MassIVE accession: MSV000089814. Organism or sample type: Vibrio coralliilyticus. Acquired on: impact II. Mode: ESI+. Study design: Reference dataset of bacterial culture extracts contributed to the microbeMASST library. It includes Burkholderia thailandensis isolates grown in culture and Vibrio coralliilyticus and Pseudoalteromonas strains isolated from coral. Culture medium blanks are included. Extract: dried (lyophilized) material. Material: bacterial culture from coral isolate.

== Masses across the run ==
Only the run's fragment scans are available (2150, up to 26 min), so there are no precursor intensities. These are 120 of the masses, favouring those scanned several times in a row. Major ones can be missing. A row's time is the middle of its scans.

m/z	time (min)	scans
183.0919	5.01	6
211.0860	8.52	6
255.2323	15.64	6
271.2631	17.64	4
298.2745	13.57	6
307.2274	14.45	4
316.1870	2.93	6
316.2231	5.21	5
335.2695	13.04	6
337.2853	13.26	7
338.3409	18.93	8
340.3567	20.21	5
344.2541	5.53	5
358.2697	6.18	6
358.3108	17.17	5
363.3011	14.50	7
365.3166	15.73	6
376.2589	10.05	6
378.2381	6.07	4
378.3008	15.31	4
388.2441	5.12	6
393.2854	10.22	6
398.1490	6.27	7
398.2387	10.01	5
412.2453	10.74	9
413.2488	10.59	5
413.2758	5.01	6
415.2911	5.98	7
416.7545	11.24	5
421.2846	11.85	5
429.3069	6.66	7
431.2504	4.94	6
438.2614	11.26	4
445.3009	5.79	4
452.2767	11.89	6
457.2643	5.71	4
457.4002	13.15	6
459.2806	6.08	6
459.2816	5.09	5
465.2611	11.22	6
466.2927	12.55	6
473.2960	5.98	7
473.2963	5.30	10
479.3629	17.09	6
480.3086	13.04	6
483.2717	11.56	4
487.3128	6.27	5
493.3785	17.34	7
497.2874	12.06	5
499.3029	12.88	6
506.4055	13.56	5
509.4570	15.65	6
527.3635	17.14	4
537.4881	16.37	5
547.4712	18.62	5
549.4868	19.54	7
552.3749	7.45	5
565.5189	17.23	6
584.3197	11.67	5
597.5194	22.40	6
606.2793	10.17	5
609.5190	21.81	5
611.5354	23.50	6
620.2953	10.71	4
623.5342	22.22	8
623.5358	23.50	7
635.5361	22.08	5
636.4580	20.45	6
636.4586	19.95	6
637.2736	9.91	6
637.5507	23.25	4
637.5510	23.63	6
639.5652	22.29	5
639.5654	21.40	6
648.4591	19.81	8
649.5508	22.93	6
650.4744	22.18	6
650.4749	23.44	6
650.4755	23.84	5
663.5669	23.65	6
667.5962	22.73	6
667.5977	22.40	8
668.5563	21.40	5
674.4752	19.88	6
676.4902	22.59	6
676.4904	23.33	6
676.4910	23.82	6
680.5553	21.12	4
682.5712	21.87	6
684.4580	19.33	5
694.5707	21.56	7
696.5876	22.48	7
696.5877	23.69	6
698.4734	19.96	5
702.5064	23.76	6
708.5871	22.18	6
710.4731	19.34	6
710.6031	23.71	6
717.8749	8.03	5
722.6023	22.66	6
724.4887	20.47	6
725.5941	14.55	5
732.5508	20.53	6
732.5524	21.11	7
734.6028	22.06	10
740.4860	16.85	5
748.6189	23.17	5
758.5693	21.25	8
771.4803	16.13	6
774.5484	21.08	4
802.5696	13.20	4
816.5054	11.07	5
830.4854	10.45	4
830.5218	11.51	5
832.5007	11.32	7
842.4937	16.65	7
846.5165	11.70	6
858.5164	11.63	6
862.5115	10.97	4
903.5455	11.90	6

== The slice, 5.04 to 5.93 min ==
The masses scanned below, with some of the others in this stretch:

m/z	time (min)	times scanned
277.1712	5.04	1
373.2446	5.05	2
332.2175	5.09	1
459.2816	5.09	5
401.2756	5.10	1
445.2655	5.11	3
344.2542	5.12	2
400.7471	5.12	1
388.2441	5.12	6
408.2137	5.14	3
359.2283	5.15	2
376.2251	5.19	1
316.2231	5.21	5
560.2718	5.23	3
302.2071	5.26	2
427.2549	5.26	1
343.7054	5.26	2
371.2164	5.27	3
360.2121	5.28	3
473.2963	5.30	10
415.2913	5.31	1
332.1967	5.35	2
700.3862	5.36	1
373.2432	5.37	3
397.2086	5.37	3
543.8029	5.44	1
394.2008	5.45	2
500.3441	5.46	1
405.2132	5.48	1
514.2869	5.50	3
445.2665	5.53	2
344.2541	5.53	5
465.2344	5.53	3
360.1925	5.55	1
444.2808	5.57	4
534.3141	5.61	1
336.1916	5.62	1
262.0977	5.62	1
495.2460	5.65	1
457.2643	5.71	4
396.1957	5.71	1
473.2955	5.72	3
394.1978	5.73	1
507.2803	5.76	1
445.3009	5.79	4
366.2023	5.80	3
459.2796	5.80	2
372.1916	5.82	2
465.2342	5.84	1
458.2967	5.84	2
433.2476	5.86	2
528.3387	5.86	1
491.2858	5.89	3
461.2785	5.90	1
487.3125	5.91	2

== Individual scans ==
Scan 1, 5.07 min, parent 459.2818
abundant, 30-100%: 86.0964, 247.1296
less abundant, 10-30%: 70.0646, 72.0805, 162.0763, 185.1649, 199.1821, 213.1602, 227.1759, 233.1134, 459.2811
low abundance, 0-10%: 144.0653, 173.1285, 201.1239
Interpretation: Ion C21H39N4O7+, likely [M+H]+ of C21H38N4O7; structure open. Confidence 0.99.
Peaks: 70.0646: C4H8N+; 72.0805: C4H10N+; 86.0964: C5H12N+; 144.0653: C6H10NO3+; 162.0763: C6H12NO4+; 173.1285: C8H17N2O2+; 185.1649: C10H21N2O+; 201.1239: C9H17N2O3+; 213.1602: C11H21N2O2+; 227.1759: C12H23N2O2+; 233.1134: C9H17N2O5+; 247.1296: C10H19N2O5+; 459.2811: C21H39N4O7+ (precursor)

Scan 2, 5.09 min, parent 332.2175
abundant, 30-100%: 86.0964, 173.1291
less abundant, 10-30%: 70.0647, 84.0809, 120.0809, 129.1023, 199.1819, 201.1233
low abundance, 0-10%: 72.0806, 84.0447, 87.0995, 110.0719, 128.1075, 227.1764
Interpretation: Ion C15H30N3O5+, likely [M+H]+ of C15H29N3O5; structure open. A better scan would help confirm this. Confidence 0.92.
Possible structures for C15H29N3O5 [M+H]+ (probability): Ile-Ser-Ile, CCC(C)C(N)C(=O)NC(CO)C(=O)NC(C(=O)O)C(C)CC 10%; Leu-Ser-Leu, CC(C)CC(N)C(=O)NC(CO)C(=O)NC(CC(C)C)C(=O)O 5%; Ile-Ser-Leu, CCC(C)C(N)C(=O)NC(CO)C(=O)NC(CC(C)C)C(=O)O 4%; Leu-Ser-Ile, CCC(C)C(NC(=O)C(CO)NC(=O)C(N)CC(C)C)C(=O)O 4%; none of these 77%
Peaks: 70.0647: C4H8N+; 72.0806: C4H10N+; 84.0447: C4H6NO+; 84.0809: C5H10N+; 86.0964: C5H12N+; 110.0719: C5H8N3+; 120.0809: C8H10N+; 128.1075: C7H14NO+; 129.1023: C6H13N2O+; 173.1291: C8H17N2O2+; 199.1819: C11H23N2O+; 201.1233: C9H17N2O3+; 227.1764: C12H23N2O2+

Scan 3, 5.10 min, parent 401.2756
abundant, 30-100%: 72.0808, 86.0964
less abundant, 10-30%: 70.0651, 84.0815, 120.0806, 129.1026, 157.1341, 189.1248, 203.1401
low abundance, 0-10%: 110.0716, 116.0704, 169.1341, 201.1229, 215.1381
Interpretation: Ion C19H37N4O5+, likely [M+H]+ of C19H36N4O5; structure open. Confidence 0.96. Likely class: Polypeptides.
Peaks: 70.0651: C4H8N+; 72.0808: C4H10N+; 84.0815: C5H10N+; 86.0964: C5H12N+; 110.0716: C5H8N3+; 116.0704: C5H10NO2+; 120.0806: C8H10N+; 129.1026: C6H13N2O+; 157.1341: C8H17N2O+; 169.1341: C9H17N2O+; 189.1248: C8H17N2O3+; 201.1229: C9H17N2O3+; 203.1401: C9H19N2O3+; 215.1381: C10H19N2O3+

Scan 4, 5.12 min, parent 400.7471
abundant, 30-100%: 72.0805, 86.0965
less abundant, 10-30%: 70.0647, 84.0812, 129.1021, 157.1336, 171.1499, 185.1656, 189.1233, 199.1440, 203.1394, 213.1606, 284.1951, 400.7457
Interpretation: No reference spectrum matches. No formula scored well. By mass alone: 86.0965 C5H12N+, 84.0812 C5H10N+, 72.0805 C4H10N+, 70.0647 C4H8N+.

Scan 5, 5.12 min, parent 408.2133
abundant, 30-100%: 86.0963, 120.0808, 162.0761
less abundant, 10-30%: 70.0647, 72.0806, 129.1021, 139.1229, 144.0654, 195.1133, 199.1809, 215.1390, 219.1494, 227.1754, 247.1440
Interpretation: Ion C20H30N3O6+, likely [M+H]+ of C20H29N3O6; structure open. Confidence 0.93.
Peaks: 70.0647: C4H8N+; 72.0806: C4H10N+; 86.0963: C5H12N+; 120.0808: C8H10N+; 129.1021: C6H13N2O+; 139.1229: C8H15N2+; 144.0654: C6H10NO3+; 162.0761: C6H12NO4+; 195.1133: C10H15N2O2+; 199.1809: C11H23N2O+; 215.1390: C10H19N2O3+; 219.1494: C13H19N2O+; 227.1754: C12H23N2O2+; 247.1440: C14H19N2O2+

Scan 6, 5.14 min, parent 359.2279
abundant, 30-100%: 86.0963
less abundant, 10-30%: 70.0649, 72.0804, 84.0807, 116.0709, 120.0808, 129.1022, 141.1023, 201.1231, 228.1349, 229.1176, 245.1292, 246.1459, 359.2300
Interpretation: Ion C16H31N4O5+, likely [M+H]+ of C16H30N4O5; structure open. Confidence 0.91.
Peaks: 70.0649: C4H8N+; 72.0804: C4H10N+; 84.0807: C5H10N+; 86.0963: C5H12N+; 116.0709: C5H10NO2+; 120.0808: C8H10N+; 129.1022: C6H13N2O+; 141.1023: C7H13N2O+; 201.1231: C9H17N2O3+; 228.1349: C10H18N3O3+; 229.1176: C10H17N2O4+; 245.1292: C14H17N2O2+; 246.1459: C10H20N3O4+; 359.2300: C16H31N4O5+ (precursor)

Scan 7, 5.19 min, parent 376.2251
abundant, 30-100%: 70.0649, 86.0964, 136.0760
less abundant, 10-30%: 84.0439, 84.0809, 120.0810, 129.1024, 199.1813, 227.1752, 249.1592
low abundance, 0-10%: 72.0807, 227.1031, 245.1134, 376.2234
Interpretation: Tentatively Leu-Ile-Met, CCC(C)C(NC(=O)C(N)CC(C)C)C(=O)NC(CCSC)C(=O)O or a related isomer (C17H33N3O4S, [M+H]+). Confidence 0.52.
Peaks: 70.0649: C4H8N+; 72.0807: C4H10N+; 84.0439: C4H6NO+; 84.0809: C5H10N+; 86.0964: C5H12N+; 120.0810: C8H10N+; 129.1024: C6H13N2O+; 136.0760: C8H10NO+; 199.1813: C11H23N2O+; 227.1031: C10H15N2O4+; 227.1752: C12H23N2O2+; 249.1592: C14H21N2O2+; 376.2234: C17H34N3O4S+ (precursor)

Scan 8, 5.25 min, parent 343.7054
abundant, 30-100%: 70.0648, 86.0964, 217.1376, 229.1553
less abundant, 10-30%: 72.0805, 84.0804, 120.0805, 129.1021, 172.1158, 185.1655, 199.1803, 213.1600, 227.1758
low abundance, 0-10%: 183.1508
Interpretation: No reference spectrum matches. No formula scored well. By mass alone: 120.0805 C8H10N+, 86.0964 C5H12N+, 84.0804 C5H10N+, 72.0805 C4H10N+, 70.0648 C4H8N+.

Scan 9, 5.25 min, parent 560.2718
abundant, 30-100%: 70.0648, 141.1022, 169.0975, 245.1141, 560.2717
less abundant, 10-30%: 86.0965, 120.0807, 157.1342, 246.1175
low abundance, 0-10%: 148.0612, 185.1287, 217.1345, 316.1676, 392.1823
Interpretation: Likely CC(N)C(=O)N1CCCC1C(=O)NC(Cc1ccccc1)C(=O)N1CCCC1C(=O)NC(CCC(=O)O)C(=O)O or a close isomer (C27H37N5O8, [M+H]+). Confidence 0.76. Likely class: Polypeptides.
Peaks: 70.0648: C4H8N+; 86.0965: C5H12N+; 120.0807: C8H10N+; 141.1022: C7H13N2O+; 157.1342: C8H17N2O+; 169.0975: C8H13N2O2+; 185.1287: C9H17N2O2+; 217.1345: C13H17N2O+; 245.1141: C10H17N2O5+; 560.2717: C27H38N5O8+ (precursor)

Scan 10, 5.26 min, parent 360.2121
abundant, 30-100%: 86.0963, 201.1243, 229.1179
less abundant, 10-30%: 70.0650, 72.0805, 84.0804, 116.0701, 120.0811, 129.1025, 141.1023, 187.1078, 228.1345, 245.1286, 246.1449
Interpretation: Ion C16H30N3O6+, likely [M+H]+ of C16H29N3O6; structure open. Confidence 0.93.
Possible structures for C16H29N3O6 [M+H]+ (probability): Ile-Asp-Ile, CCC(C)C(N)C(=O)NC(CC(=O)O)C(=O)NC(C(=O)O)C(C)CC 11%; Leu-Asp-Leu, CC(C)CC(N)C(=O)NC(CC(=O)O)C(=O)NC(CC(C)C)C(=O)O 8%; Leu-Asp-Ile, CCC(C)C(NC(=O)C(CC(=O)O)NC(=O)C(N)CC(C)C)C(=O)O 7%; Ile-Asp-Leu, CCC(C)C(N)C(=O)NC(CC(=O)O)C(=O)NC(CC(C)C)C(=O)O 6%; none of these 68%
Peaks: 70.0650: C4H8N+; 72.0805: C4H10N+; 84.0804: C5H10N+; 86.0963: C5H12N+; 116.0701: C5H10NO2+; 120.0811: C8H10N+; 129.1025: C6H13N2O+; 141.1023: C7H13N2O+; 187.1078: C8H15N2O3+; 201.1243: C9H17N2O3+; 228.1345: C10H18N3O3+; 229.1179: C10H17N2O4+; 245.1286: C14H17N2O2+; 246.1449: C10H20N3O4+

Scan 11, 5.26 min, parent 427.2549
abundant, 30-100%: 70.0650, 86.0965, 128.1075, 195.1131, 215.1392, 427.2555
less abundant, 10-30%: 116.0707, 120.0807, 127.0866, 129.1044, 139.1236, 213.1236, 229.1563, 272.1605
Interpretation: Ion C20H35N4O6+, likely [M+H]+ of C20H34N4O6; structure open. Confidence 0.86. Likely class: Polypeptides.
Possible structures for C20H34N4O6 [M+H]+ (probability): CC(=O)NC(CC(C)C)C(=O)NCC(=O)N1CCCC1C(=O)NC(C(=O)O)C(C)C (in silico) 12%; none of these 88%
Peaks: 70.0650: C4H8N+; 86.0965: C5H12N+; 116.0707: C5H10NO2+; 120.0807: C8H10N+; 127.0866: C6H11N2O+; 128.1075: C7H14NO+; 139.1236: C8H15N2+; 195.1131: C10H15N2O2+; 213.1236: C10H17N2O3+; 215.1392: C10H19N2O3+; 229.1563: C11H21N2O3+; 272.1605: C12H22N3O4+; 427.2555: C20H35N4O6+ (precursor)

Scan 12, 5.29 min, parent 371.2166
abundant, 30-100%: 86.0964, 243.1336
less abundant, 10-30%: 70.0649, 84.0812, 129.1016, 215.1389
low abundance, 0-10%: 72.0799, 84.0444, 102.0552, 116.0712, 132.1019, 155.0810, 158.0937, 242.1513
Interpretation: Ion formula C18H31N2O6+; adduct and structure open. Another ion of the same compound would help confirm this. Confidence 0.93.
Peaks: 70.0649: C4H8N+; 72.0799: C4H10N+; 84.0444: C4H6NO+; 84.0812: C5H10N+; 86.0964: C5H12N+; 102.0552: C4H8NO2+; 116.0712: C5H10NO2+; 129.1016: C6H13N2O+; 132.1019: C6H14NO2+; 155.0810: C7H11N2O2+; 215.1389: C10H19N2O3+; 243.1336: C11H19N2O4+

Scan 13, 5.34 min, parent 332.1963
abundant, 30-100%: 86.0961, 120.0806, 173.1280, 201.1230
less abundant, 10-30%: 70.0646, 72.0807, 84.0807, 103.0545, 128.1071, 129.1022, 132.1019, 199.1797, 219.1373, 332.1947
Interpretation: Best ion formula, uncertain: C18H26N3O3+. Confidence 0.66.
Peaks: 70.0646: C4H8N+; 72.0807: C4H10N+; 84.0807: C5H10N+; 86.0961: C5H12N+; 103.0545: C8H7+; 120.0806: C8H10N+; 128.1071: C7H14NO+; 129.1022: C6H13N2O+; 132.1019: C6H14NO2+; 173.1280: C8H17N2O2+; 201.1230: C9H17N2O3+; 219.1373: C14H19O2+; 332.1947: C18H26N3O3+ (precursor)

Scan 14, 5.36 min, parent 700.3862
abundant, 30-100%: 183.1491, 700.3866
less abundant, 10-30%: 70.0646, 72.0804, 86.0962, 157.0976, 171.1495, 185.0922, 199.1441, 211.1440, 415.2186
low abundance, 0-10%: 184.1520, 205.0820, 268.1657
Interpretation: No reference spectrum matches. No formula scored well. By mass alone: 86.0962 C5H12N+, 72.0804 C4H10N+, 70.0646 C4H8N+.

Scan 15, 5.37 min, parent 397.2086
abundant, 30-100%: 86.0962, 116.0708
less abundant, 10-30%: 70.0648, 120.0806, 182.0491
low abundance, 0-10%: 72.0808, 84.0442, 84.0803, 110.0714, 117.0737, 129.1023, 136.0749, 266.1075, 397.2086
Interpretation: Ion C18H29N4O6+, likely [M+H]+ of C18H28N4O6; structure open. Confidence 0.86. Likely class: Polypeptides.
Possible structures for C18H28N4O6 [M+H]+ (probability): CC(C)CC(NC(=O)CNC(=O)C1CCC(=O)N1)C(=O)N1CCCC1C(=O)O (in silico) 7%; CCC(C)C(NC(=O)CNC(=O)C1CCC(=O)N1)C(=O)N1CCCC1C(=O)O (in silico) 4%; none of these 89%
Peaks: 70.0648: C4H8N+; 72.0808: C4H10N+; 84.0803: C5H10N+; 86.0962: C5H12N+; 116.0708: C5H10NO2+; 120.0806: C8H10N+; 129.1023: C6H13N2O+; 136.0749: C8H10NO+; 397.2086: C18H29N4O6+ (precursor)

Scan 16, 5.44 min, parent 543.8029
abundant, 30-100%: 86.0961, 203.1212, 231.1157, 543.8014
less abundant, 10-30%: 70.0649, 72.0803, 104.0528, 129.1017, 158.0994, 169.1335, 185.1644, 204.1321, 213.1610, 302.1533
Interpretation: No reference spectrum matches. No formula scored well. By mass alone: 86.0961 C5H12N+, 72.0803 C4H10N+, 70.0649 C4H8N+.

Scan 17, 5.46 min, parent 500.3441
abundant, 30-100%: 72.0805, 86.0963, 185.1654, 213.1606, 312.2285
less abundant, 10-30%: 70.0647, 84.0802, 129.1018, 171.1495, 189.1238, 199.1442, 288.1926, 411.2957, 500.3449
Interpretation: Ion C24H46N5O6+, likely [M+H]+ of C24H45N5O6; structure open. Confidence 0.92.
Possible structures for C24H45N5O6 [M+H]+ (probability): CC(C)CC(N)C(=O)NC(C(=O)NC(C(=O)NC(CC(C)C)C(=O)NCC(=O)O)C(C)C)C(C)C (in silico) 6%; CCC(C)C(NC(=O)C(N)C(C)C)C(=O)NC(C(=O)NC(C(=O)NCC(=O)O)C(C)CC)C(C)C 4%; none of these 90%
Peaks: 70.0647: C4H8N+; 72.0805: C4H10N+; 84.0802: C5H10N+; 86.0963: C5H12N+; 129.1018: C6H13N2O+; 171.1495: C9H19N2O+; 185.1654: C10H21N2O+; 189.1238: C8H17N2O3+; 199.1442: C10H19N2O2+; 213.1606: C11H21N2O2+; 288.1926: C13H26N3O4+; 312.2285: C16H30N3O3+; 411.2957: C21H39N4O4+ (C3H7NO2 lost); 500.3449: C24H46N5O6+ (precursor)

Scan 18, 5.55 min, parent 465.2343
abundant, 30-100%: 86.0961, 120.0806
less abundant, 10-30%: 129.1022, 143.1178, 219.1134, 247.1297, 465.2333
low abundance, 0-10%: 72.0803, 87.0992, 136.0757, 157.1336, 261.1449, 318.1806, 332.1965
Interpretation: Ion C22H33N4O7+, likely [M+H]+ of C22H32N4O7; structure open. Confidence 0.99. Likely class: Polypeptides.
Peaks: 72.0803: C4H10N+; 86.0961: C5H12N+; 120.0806: C8H10N+; 129.1022: C6H13N2O+; 136.0757: C8H10NO+; 143.1178: C7H15N2O+; 157.1336: C8H17N2O+; 219.1134: C12H15N2O2+; 247.1297: C10H19N2O5+; 261.1449: C11H21N2O5+; 318.1806: C17H24N3O3+; 332.1965: C18H26N3O3+; 465.2333: C22H33N4O7+ (precursor)

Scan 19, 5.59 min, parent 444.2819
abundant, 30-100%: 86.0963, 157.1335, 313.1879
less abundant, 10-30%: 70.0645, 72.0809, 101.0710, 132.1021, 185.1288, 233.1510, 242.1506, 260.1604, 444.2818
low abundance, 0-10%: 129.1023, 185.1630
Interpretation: Ion C20H38N5O6+, likely [M+H]+ of C20H37N5O6; structure open. Confidence 0.98. Likely class: Polypeptides.
Peaks: 70.0645: C4H8N+; 72.0809: C4H10N+; 86.0963: C5H12N+; 101.0710: C4H9N2O+; 129.1023: C6H13N2O+; 132.1021: C6H14NO2+; 157.1335: C8H17N2O+; 185.1288: C9H17N2O2+; 233.1510: C10H21N2O4+; 242.1506: C11H20N3O3+; 260.1604: C11H22N3O4+; 313.1879: C14H25N4O4+; 444.2818: C20H38N5O6+ (precursor)

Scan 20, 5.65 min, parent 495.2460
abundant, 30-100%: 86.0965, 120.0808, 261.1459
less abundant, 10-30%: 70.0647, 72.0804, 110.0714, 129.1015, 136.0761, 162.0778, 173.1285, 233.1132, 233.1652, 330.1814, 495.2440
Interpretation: Best ion formula, uncertain: C23H35N4O8+. Confidence 0.56.
Peaks: 70.0647: C4H8N+; 72.0804: C4H10N+; 86.0965: C5H12N+; 110.0714: C5H8N3+; 120.0808: C8H10N+; 129.1015: C6H13N2O+; 136.0761: C8H10NO+; 173.1285: C8H17N2O2+; 233.1132: C9H17N2O5+; 233.1652: C14H21N2O+; 261.1459: C11H21N2O5+; 330.1814: C18H24N3O3+; 495.2440: C23H35N4O8+ (precursor)

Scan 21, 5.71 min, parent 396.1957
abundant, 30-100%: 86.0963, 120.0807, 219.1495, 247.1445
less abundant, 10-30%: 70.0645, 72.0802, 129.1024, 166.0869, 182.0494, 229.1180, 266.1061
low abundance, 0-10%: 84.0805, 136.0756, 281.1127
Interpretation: Ion C19H30N3O4S+, likely [M+H]+ of C19H29N3O4S; structure open. Confidence 0.96.
Peaks: 70.0645: C4H8N+; 72.0802: C4H10N+; 84.0805: C5H10N+; 86.0963: C5H12N+; 120.0807: C8H10N+; 129.1024: C6H13N2O+; 136.0756: C8H10NO+; 166.0869: C9H12NO2+; 182.0494: C5H12NO4S+; 219.1495: C13H19N2O+; 229.1180: C10H17N2O4+; 247.1445: C14H19N2O2+; 281.1127: C17H17N2S+

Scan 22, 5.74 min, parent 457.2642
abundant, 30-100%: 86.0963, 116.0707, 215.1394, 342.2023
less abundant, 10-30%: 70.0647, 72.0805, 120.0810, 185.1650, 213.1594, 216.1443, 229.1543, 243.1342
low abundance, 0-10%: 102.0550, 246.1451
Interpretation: Ion C21H37N4O7+, likely [M+H]+ of C21H36N4O7; structure open. Confidence 0.97.
Possible structures for C21H36N4O7 [M+H]+ (probability): CCC(C)C(NC(=O)C(N)CCC(=O)O)C(=O)NC(C(=O)N1CCCC1C(=O)O)C(C)C (in silico) 11%; CC(C)CC(NC(=O)C(N)CCC(=O)O)C(=O)NC(C(=O)N1CCCC1C(=O)O)C(C)C (in silico) 4%; none of these 85%
Peaks: 70.0647: C4H8N+; 72.0805: C4H10N+; 86.0963: C5H12N+; 102.0550: C4H8NO2+; 116.0707: C5H10NO2+; 120.0810: C8H10N+; 185.1650: C10H21N2O+; 213.1594: C11H21N2O2+; 215.1394: C10H19N2O3+; 229.1543: C11H21N2O3+; 243.1342: C11H19N2O4+; 246.1451: C10H20N3O4+; 342.2023: C16H28N3O5+

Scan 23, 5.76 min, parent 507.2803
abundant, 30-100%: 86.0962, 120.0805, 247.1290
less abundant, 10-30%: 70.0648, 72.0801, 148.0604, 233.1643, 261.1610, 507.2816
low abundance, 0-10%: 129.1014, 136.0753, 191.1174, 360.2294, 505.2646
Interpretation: Best ion formula, uncertain: C25H39N4O7+. Confidence 0.80.
Peaks: 70.0648: C4H8N+; 72.0801: C4H10N+; 86.0962: C5H12N+; 120.0805: C8H10N+; 129.1014: C6H13N2O+; 136.0753: C8H10NO+; 148.0604: C5H10NO4+; 191.1174: C11H15N2O+; 233.1643: C14H21N2O+; 247.1290: C10H19N2O5+; 261.1610: C15H21N2O2+; 360.2294: C20H30N3O3+; 507.2816: C25H39N4O7+ (precursor)

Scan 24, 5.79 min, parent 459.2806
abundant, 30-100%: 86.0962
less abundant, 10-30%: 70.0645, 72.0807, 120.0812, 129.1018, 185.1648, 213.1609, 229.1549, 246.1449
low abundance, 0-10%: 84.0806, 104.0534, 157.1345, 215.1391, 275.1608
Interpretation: Ion C21H39N4O7+, likely [M+H]+ of C21H38N4O7; structure open. A better scan would help confirm this. Confidence 0.88.
Peaks: 70.0645: C4H8N+; 72.0807: C4H10N+; 84.0806: C5H10N+; 86.0962: C5H12N+; 120.0812: C8H10N+; 129.1018: C6H13N2O+; 157.1345: C8H17N2O+; 185.1648: C10H21N2O+; 213.1609: C11H21N2O2+; 215.1391: C10H19N2O3+; 229.1549: C11H21N2O3+; 246.1449: C10H20N3O4+; 275.1608: C12H23N2O5+

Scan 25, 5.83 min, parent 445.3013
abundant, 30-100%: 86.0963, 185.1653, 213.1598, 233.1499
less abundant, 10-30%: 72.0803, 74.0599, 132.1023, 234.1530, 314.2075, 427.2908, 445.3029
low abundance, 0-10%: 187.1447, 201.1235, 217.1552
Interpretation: Ion C21H41N4O6+, likely [M+H]+ of C21H40N4O6; structure open. Confidence 0.97.
Peaks: 72.0803: C4H10N+; 74.0599: C3H8NO+; 86.0963: C5H12N+; 132.1023: C6H14NO2+; 185.1653: C10H21N2O+; 187.1447: C9H19N2O2+; 201.1235: C9H17N2O3+; 213.1598: C11H21N2O2+; 217.1552: C10H21N2O3+; 233.1499: C10H21N2O4+; 314.2075: C15H28N3O4+; 427.2908: C21H39N4O5+ (H2O lost); 445.3029: C21H41N4O6+ (precursor)

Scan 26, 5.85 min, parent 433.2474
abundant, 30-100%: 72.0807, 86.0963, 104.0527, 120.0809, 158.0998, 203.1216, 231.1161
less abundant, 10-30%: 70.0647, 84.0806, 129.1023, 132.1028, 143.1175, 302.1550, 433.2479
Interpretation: Ion C19H37N4O5S+, likely [M+H]+ of C19H36N4O5S; structure open. Confidence 0.99.
Peaks: 70.0647: C4H8N+; 72.0807: C4H10N+; 84.0806: C5H10N+; 86.0963: C5H12N+; 104.0527: C4H10NS+; 120.0809: C8H10N+; 129.1023: C6H13N2O+; 132.1028: C6H14NO2+; 143.1175: C7H15N2O+; 158.0998: C8H16NS+; 203.1216: C9H19N2OS+; 433.2479: C19H37N4O5S+ (precursor)

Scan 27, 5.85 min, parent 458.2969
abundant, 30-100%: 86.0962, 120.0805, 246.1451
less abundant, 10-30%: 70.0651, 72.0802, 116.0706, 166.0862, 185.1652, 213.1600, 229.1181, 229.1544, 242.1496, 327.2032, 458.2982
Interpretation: Ion C21H40N5O6+, likely [M+H]+ of C21H39N5O6; structure open. Confidence 0.74.
Peaks: 70.0651: C4H8N+; 72.0802: C4H10N+; 86.0962: C5H12N+; 116.0706: C5H10NO2+; 120.0805: C8H10N+; 166.0862: C9H12NO2+; 185.1652: C10H21N2O+; 213.1600: C11H21N2O2+; 229.1181: C10H17N2O4+; 229.1544: C11H21N2O3+; 242.1496: C11H20N3O3+; 246.1451: C10H20N3O4+; 327.2032: C15H27N4O4+; 458.2982: C21H40N5O6+ (precursor)

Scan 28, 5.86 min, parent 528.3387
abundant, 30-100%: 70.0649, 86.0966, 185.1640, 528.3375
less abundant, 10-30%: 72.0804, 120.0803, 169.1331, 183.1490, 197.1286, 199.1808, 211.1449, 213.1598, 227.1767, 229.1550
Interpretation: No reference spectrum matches. No formula scored well. By mass alone: 86.0966 C5H12N+, 72.0804 C4H10N+, 70.0649 C4H8N+.

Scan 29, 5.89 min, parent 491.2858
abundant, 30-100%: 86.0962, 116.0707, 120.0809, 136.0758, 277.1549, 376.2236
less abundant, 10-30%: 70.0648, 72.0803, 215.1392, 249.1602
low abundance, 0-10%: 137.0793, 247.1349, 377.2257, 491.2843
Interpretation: Ion C25H39N4O6+, likely [M+H]+ of C25H38N4O6; structure open. Confidence 0.98.
Possible structures for C25H38N4O6 [M+H]+ (probability): CC(C)CC(N)C(=O)NC(Cc1ccc(O)cc1)C(=O)NC(C(=O)N1CCCC1C(=O)O)C(C)C (in silico) 6%; CC(C)CC(NC(=O)C(N)Cc1ccc(O)cc1)C(=O)NC(C(=O)N1CCCC1C(=O)O)C(C)C (in silico) 3%; CCC(C)C(N)C(=O)NC(Cc1ccc(O)cc1)C(=O)NC(C(=O)N1CCCC1C(=O)O)C(C)C (in silico) 3%; none of these 88%
Peaks: 70.0648: C4H8N+; 72.0803: C4H10N+; 86.0962: C5H12N+; 116.0707: C5H10NO2+; 120.0809: C8H10N+; 136.0758: C8H10NO+; 215.1392: C10H19N2O3+; 249.1602: C14H21N2O2+; 277.1549: C15H21N2O3+; 376.2236: C20H30N3O4+; 491.2843: C25H39N4O6+ (precursor)

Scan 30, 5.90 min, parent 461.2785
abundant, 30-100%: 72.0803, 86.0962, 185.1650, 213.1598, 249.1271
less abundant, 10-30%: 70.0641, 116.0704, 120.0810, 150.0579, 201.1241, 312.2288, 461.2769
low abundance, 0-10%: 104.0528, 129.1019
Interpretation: Ion C21H41N4O5S+, likely [M+H]+ of C21H40N4O5S; structure open. Confidence 0.87.
Peaks: 70.0641: C4H8N+; 72.0803: C4H10N+; 86.0962: C5H12N+; 104.0528: C4H10NS+; 116.0704: C5H10NO2+; 120.0810: C8H10N+; 129.1019: C6H13N2O+; 150.0579: C5H12NO2S+; 185.1650: C10H21N2O+; 201.1241: C9H17N2O3+; 213.1598: C11H21N2O2+; 312.2288: C16H30N3O3+; 461.2769: C21H41N4O5S+ (precursor)

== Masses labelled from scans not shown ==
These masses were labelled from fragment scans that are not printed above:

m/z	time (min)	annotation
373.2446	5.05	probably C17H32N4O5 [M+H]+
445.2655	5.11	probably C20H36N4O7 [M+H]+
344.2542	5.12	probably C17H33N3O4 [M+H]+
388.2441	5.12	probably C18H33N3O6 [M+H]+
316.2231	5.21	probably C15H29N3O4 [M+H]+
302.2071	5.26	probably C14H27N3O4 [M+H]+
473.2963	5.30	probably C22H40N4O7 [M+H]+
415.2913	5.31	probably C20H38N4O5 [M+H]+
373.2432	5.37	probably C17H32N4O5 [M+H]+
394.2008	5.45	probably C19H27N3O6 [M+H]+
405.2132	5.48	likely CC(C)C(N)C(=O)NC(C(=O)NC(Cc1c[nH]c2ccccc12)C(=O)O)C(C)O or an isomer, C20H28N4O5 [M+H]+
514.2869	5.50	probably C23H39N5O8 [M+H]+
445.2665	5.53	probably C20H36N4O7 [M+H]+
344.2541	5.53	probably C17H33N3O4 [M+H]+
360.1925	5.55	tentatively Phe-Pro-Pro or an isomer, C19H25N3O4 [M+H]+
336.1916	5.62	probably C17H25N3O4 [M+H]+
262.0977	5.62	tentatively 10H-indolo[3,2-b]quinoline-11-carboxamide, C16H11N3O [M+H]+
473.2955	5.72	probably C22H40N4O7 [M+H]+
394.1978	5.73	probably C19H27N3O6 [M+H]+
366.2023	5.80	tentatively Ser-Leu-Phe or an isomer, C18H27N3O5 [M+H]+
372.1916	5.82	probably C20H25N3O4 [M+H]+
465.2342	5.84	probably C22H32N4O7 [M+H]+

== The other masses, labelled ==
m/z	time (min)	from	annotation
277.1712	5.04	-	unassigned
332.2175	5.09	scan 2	probably C15H29N3O5 [M+H]+
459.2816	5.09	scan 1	probably C21H38N4O7 [M+H]+
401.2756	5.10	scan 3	probably C19H36N4O5 [M+H]+
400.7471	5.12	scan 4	unassigned
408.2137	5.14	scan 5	probably C20H29N3O6 [M+H]+
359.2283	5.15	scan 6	probably C16H30N4O5 [M+H]+
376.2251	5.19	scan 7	tentatively Leu-Ile-Met or an isomer, C17H33N3O4S [M+H]+
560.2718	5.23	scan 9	likely CC(N)C(=O)N1CCCC1C(=O)NC(Cc1ccccc1)C(=O)N1CCCC1C(=O)NC(CCC(=O)O)C(=O)O or an isomer, C27H37N5O8 [M+H]+
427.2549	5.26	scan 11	probably C20H34N4O6 [M+H]+
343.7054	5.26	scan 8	unassigned
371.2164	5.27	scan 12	probably C18H31N2O6+
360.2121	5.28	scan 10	probably C16H29N3O6 [M+H]+
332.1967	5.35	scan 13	tentatively C18H26N3O3+
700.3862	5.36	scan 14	unassigned
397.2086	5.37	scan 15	probably C18H28N4O6 [M+H]+
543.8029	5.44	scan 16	unassigned
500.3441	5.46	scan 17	probably C24H45N5O6 [M+H]+
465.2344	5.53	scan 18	probably C22H32N4O7 [M+H]+
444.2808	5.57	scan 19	probably C20H37N5O6 [M+H]+
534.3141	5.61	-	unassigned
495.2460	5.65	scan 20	tentatively C23H35N4O8+
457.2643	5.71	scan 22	probably C21H36N4O7 [M+H]+
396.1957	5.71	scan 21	probably C19H29N3O4S [M+H]+
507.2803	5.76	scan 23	tentatively C25H39N4O7+
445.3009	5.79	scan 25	probably C21H40N4O6 [M+H]+
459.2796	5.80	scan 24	probably C21H38N4O7 [M+H]+
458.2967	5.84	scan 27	probably C21H39N5O6 [M+H]+
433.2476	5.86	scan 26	probably C19H36N4O5S [M+H]+
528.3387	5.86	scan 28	unassigned
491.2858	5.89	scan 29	probably C25H38N4O6 [M+H]+
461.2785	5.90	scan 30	probably C21H40N4O5S [M+H]+
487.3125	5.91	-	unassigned